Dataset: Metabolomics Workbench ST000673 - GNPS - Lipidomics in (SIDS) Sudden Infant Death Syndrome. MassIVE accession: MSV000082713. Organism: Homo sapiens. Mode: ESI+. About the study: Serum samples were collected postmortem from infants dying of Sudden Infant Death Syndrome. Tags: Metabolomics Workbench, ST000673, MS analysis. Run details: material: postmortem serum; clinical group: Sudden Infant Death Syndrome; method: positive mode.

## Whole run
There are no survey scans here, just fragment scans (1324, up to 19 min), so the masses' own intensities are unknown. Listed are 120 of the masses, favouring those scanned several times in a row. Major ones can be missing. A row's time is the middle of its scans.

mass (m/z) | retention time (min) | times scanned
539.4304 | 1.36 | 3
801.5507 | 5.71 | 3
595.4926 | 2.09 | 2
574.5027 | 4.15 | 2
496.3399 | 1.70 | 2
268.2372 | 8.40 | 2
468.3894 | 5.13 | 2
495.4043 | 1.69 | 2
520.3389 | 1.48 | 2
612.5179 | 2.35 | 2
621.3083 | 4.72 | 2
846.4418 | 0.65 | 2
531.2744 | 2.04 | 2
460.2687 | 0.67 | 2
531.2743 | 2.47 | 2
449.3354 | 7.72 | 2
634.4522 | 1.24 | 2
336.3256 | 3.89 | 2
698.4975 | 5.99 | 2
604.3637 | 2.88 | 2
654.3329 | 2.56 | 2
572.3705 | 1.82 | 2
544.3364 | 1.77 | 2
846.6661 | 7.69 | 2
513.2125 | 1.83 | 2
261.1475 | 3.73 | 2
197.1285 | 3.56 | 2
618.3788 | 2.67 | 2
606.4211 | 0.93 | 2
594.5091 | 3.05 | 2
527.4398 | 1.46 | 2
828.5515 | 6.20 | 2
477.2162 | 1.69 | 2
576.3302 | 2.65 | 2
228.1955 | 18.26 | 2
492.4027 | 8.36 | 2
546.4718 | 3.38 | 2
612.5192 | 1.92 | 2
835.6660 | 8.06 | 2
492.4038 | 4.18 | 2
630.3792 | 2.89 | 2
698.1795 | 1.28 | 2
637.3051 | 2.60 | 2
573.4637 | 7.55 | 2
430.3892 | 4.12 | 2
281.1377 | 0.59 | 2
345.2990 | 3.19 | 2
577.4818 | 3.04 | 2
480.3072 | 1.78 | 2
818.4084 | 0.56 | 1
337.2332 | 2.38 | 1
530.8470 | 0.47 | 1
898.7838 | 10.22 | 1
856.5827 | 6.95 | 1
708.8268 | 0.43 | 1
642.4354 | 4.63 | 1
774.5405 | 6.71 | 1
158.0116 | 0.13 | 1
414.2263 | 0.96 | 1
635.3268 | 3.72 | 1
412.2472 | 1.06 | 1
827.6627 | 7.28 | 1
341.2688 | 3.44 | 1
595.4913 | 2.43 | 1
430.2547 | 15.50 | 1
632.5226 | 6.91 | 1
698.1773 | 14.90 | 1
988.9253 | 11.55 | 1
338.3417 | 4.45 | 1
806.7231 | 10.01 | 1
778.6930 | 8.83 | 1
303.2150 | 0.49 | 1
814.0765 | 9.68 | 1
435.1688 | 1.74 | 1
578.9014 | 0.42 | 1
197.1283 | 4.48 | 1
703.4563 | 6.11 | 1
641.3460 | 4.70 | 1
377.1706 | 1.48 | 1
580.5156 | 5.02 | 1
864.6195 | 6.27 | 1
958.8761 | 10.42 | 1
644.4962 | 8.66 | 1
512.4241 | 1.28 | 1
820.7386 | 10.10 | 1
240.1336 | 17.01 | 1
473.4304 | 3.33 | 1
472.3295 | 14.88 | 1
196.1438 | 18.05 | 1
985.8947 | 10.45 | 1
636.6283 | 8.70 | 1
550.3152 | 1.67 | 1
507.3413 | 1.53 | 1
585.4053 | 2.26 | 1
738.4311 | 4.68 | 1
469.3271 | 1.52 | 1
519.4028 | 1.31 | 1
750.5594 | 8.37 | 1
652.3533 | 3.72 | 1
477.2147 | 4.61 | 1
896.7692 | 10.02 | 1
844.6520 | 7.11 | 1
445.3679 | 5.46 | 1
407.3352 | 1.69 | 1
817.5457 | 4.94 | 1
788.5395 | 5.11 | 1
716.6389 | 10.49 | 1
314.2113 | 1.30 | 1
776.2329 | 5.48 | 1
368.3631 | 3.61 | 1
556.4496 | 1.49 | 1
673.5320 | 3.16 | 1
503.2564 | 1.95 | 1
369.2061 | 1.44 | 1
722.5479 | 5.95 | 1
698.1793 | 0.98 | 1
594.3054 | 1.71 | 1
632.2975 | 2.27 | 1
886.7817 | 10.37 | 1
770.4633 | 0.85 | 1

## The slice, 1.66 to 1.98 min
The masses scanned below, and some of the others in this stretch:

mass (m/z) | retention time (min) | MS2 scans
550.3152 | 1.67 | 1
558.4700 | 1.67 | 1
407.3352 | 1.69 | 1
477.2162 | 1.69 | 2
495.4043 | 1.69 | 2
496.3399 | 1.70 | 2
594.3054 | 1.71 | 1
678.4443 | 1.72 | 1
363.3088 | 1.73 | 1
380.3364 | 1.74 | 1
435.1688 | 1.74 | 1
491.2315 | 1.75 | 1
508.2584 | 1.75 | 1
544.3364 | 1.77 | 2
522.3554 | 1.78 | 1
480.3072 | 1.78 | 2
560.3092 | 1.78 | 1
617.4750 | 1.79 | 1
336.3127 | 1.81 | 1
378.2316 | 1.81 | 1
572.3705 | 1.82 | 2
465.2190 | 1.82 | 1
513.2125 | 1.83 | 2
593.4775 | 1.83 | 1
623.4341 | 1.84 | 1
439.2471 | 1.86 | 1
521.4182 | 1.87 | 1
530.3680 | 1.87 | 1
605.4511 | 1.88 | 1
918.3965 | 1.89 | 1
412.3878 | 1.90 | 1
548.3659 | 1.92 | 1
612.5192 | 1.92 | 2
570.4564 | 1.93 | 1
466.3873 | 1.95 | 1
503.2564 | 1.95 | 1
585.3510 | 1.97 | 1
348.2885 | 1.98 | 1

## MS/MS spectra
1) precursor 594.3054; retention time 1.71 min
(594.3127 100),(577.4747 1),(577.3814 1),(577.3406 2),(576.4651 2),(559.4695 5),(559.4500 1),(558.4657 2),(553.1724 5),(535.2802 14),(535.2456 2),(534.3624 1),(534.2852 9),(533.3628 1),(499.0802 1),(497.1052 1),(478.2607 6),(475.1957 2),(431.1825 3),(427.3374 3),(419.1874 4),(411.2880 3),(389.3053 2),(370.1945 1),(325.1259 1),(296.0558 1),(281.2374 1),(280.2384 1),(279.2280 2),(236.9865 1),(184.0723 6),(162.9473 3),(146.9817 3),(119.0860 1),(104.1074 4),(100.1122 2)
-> Precursor loses C2H4O2 to 534.2852. Small ions: 119.0860 C9H11+, 104.1074 C5H14NO+, 100.1122 C6H14N+. No confident formula. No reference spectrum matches.

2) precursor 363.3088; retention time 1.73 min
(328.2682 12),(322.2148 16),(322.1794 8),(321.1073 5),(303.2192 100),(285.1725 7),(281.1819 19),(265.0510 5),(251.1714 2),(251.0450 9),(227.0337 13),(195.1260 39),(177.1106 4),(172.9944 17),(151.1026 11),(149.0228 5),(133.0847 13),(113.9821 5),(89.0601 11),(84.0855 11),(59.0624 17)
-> Composition C20H43O5+; not identified further. A better scan would help confirm this.

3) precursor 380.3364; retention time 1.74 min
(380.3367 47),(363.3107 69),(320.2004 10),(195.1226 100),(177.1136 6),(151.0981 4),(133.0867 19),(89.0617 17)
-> Likely 3,6,9,12-Tetraoxatetracosan-1-ol, CCCCCCCCCCCCOCCOCCOCCOCCO or a close isomer (C20H42O5, [M+NH4]+). Class: Organooxygen compounds.
Annotated peaks: m/z 195.1226 C8H19O5+ | m/z 363.3107 C20H43O5+ (loss of NH3) | m/z 380.3367 precursor

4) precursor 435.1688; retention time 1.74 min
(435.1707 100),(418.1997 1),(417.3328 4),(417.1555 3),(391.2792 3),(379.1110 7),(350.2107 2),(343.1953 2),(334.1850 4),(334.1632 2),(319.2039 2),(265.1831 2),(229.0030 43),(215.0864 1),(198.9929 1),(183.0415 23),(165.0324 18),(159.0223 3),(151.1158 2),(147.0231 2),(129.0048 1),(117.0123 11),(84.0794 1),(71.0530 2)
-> Best ion formula, uncertain: C19H33O7P2+. A better scan would help confirm this.

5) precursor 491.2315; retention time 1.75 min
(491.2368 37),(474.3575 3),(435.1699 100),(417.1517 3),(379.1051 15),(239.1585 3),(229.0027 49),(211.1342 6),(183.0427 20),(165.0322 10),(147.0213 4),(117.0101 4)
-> Best ion formula, uncertain: C23H41O7P2+. Class: Benzene and substituted derivatives.
Annotated peaks: m/z 147.0213 C5H8O3P+ | m/z 165.0322 C5H10O4P+ | m/z 211.1342 C12H19O3+ | m/z 229.0027 C5H11O6P2+ | m/z 379.1051 C15H25O7P2+ | m/z 435.1699 C19H33O7P2+ (loss of C4H8) | m/z 491.2368 precursor

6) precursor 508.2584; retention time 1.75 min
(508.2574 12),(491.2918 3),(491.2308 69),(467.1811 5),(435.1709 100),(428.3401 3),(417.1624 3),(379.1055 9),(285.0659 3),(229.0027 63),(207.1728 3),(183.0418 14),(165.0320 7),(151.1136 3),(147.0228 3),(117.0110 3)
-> Best ion formula, uncertain: C23H44NO7P2+.
Annotated peaks: m/z 165.0320 C5H10O4P+ | m/z 229.0027 C5H11O6P2+ | m/z 379.1055 C15H25O7P2+ | m/z 435.1709 C19H33O7P2+ (loss of C4H11N) | m/z 491.2308 C23H41O7P2+ (loss of NH3) | m/z 508.2574 precursor

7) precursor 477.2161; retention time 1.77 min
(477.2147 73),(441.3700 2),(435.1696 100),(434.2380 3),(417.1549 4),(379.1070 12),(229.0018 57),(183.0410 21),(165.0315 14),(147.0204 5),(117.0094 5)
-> Best ion formula, uncertain: C22H39O7P2+. Class: Benzene and substituted derivatives.
Annotated peaks: m/z 147.0204 C5H8O3P+ | m/z 165.0315 C5H10O4P+ | m/z 229.0018 C5H11O6P2+ | m/z 379.1070 C15H25O7P2+ (loss of C7H14) | m/z 435.1696 C19H33O7P2+ (loss of C3H6) | m/z 477.2147 precursor

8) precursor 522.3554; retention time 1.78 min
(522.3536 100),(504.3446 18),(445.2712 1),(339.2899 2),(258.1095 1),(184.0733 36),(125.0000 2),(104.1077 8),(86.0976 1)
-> LPC 18:1, C26H52NO7P, [M+H]+; lysophosphatidylcholine by its class-specific fragments. Double-bond position and branching are not determined.
Annotated peaks: m/z 104.1077 C5H14NO+ | m/z 125.0000 C2H6O4P+ | m/z 184.0733 C5H15NO4P+ | m/z 339.2899 C21H39O3+ | m/z 504.3446 C26H51NO6P+ (loss of H2O) | m/z 522.3536 precursor

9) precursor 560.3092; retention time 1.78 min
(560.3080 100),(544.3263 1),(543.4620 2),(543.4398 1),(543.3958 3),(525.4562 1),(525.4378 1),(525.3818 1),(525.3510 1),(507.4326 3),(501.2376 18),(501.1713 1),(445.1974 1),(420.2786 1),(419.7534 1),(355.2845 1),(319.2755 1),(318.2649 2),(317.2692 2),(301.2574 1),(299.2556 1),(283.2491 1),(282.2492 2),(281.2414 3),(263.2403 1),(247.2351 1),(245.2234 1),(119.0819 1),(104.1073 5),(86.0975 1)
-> Elutes with scan 8, and the two masses fit one molecule, C26H52NO7P, as [M+H]+ there and [M+K]+ here. A weak lead: LPC 18:1, C26H52NO7P, [M+K]+. A better scan would help confirm this.
Annotated peaks: m/z 86.0975 C5H12N+ | m/z 104.1073 C5H14NO+ | m/z 317.2692 C18H37O4+ | m/z 318.2649 C17H36NO4+ | m/z 355.2845 C21H39O4+ | m/z 501.2376 C23H43KO7P+ (loss of C3H9N) | m/z 560.3080 precursor

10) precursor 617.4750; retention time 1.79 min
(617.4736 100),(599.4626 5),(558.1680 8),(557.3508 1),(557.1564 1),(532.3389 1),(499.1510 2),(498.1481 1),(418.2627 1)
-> Best ion formula, uncertain: C36H66NaO6+. This ion alone may not settle the call.

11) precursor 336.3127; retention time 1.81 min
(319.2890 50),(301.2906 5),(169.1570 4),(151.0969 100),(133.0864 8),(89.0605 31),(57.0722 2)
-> [M+NH4]+ of C18H38O4; a weak lead is Triethylene Glycol Monododecyl Ether, CCCCCCCCCCCCOCCOCCOCCO or something close to it. A better scan would help confirm this.
Chance of each structure for C18H38O4 [M+NH4]+: Triethylene Glycol Monododecyl Ether, CCCCCCCCCCCCOCCOCCOCCO 0.45 | 2-[2-[2-(10-methylundecoxy)ethoxy]ethoxy]ethanol, CC(C)CCCCCCCCCOCCOCCOCCO 0.04 | 2-[2-[2-(3-methylundecoxy)ethoxy]ethoxy]ethanol, CCCCCCCCC(C)CCOCCOCCOCCO 0.03 | 2-[2-[2-(9-methylundecoxy)ethoxy]ethoxy]ethanol, CCC(C)CCCCCCCCOCCOCCOCCO 0.03 | something else 0.45
Annotated peaks: m/z 151.0969 C6H15O4+

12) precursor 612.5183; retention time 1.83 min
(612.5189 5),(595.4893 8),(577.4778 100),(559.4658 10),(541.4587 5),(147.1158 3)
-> Best ion formula, uncertain: C36H70NO6+. This ion alone may not settle the call.

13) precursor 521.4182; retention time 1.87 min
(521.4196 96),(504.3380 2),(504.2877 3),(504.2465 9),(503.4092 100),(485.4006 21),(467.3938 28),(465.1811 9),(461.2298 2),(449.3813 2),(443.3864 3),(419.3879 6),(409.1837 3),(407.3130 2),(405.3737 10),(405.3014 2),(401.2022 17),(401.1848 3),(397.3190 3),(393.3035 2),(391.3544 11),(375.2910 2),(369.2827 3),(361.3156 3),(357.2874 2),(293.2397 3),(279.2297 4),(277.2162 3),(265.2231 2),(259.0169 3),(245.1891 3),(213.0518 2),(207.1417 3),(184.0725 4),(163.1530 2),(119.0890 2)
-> Best ion formula, uncertain: C32H57O5+.
Chance of each structure for C32H56O5 [M+H]+: CCCCCCCCOC(=O)CCC(C)C1CCC2C3C(O)CC4CC(O)CCC4(C)C3CC(O)C12C 0.38 | CC(C)CCCCCOC(=O)CCC(C)C1CCC2C3C(O)CC4CC(O)CCC4(C)C3CC(O)C12C 0.04 | something else 0.58
Annotated peaks: m/z 405.3737 C27H49O2+ | m/z 419.3879 C28H51O2+ | m/z 485.4006 C32H53O3+ (loss of 2 H2O) | m/z 503.4092 C32H55O4+ (loss of H2O) | m/z 521.4196 precursor

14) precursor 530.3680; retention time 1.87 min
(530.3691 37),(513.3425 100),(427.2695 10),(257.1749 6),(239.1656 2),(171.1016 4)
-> C28H52NO8+; most likely C28H48O8 as [M+NH4]+. No structure assigned.
Chance of each structure for C28H48O8 [M+NH4]+: CC1(C)COC(=O)CCCCCCCC(=O)OCC(C)(C)COC(=O)CCCCCCCC(=O)OC1 (in silico) 0.14 | something else 0.86
Annotated peaks: m/z 171.1016 C9H15O3+ | m/z 257.1749 C14H25O4+ | m/z 427.2695 C23H39O7+ | m/z 513.3425 C28H49O8+ (loss of NH3) | m/z 530.3691 precursor

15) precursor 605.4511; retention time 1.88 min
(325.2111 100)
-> Formula candidates: C35H61N2O6+, score 0.08. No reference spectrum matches.

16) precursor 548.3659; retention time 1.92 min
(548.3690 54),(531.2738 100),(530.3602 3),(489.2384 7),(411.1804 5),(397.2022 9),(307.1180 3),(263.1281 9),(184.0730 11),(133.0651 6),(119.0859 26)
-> Composition C28H55NO7P+; not identified further.

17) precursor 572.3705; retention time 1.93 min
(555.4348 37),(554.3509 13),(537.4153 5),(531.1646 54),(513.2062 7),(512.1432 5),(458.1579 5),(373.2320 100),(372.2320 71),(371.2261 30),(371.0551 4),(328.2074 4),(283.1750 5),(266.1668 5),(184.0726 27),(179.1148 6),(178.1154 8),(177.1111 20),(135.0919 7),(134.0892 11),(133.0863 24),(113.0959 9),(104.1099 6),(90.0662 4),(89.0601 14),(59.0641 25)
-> Composition C30H55NO7P+; not identified further. A better scan would help confirm this.

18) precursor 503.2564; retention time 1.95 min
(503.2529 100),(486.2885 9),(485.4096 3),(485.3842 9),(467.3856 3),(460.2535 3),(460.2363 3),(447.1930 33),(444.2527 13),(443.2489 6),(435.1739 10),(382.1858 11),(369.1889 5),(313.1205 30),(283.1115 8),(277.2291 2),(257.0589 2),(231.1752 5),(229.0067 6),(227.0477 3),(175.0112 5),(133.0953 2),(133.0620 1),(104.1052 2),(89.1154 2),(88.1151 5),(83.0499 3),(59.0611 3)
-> Precursor loses C4H8 to 447.1930. Small ions: 83.0499 C5H7O+, 59.0611 C2H7N2+. No confident formula. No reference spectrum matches.

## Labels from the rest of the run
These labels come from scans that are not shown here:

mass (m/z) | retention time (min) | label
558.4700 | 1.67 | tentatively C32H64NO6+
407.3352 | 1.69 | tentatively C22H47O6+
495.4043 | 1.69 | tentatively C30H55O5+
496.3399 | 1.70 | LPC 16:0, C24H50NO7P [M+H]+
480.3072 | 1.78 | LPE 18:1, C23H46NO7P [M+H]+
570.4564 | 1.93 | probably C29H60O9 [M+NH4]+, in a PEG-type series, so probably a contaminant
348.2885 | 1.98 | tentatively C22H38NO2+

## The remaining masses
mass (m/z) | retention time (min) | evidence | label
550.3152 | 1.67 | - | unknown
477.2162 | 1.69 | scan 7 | tentatively C22H39O7P2+
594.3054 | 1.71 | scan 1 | unknown
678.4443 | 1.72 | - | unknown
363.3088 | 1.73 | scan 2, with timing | probably [M+H]+ of the molecule that gives 380.3364 (likely 3,6,9,12-Tetraoxatetracosan-1-ol or an isomer), usually a lab contaminant
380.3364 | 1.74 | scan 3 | likely 3,6,9,12-Tetraoxatetracosan-1-ol or an isomer, C20H42O5 [M+NH4]+, usually a lab contaminant
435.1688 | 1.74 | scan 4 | tentatively C19H33O7P2+
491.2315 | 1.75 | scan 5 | tentatively C23H41O7P2+
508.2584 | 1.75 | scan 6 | tentatively C23H44NO7P2+
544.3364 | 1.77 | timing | probably [M+Na]+ of the molecule that gives 522.3554 (LPC 18:1)
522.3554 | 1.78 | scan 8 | LPC 18:1, C26H52NO7P [M+H]+
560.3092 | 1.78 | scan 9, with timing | probably [M+K]+ of the molecule that gives 522.3554 (LPC 18:1)
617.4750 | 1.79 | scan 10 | tentatively C36H66NaO6+
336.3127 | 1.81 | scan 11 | tentatively Triethylene Glycol Monododecyl Ether or an isomer, C18H38O4 [M+NH4]+, usually a lab contaminant
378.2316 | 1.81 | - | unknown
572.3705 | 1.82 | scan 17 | probably C30H55NO7P+
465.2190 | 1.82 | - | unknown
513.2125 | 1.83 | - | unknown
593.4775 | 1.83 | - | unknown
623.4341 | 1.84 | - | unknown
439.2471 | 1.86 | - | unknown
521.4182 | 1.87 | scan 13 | tentatively C32H57O5+
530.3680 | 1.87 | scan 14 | probably C28H48O8 [M+NH4]+
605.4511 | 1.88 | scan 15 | unknown
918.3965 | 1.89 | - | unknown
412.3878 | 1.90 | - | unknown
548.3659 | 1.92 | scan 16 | probably C28H55NO7P+
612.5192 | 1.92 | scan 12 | tentatively C36H70NO6+
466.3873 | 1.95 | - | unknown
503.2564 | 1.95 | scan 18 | unknown
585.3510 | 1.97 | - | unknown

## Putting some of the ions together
- At 1.74 min, 2 masses probably come from one molecule, likely 3,6,9,12-Tetraoxatetracosan-1-ol or an isomer (C20H42O5), usually a lab contaminant: 380.3364 [M+NH4]+ and 363.3088 [M+H]+.
- At 1.78 min, 3 masses probably come from one molecule, LPC 18:1 (C26H52NO7P): 522.3554 [M+H]+, 544.3364 [M+Na]+ and 560.3092 [M+K]+.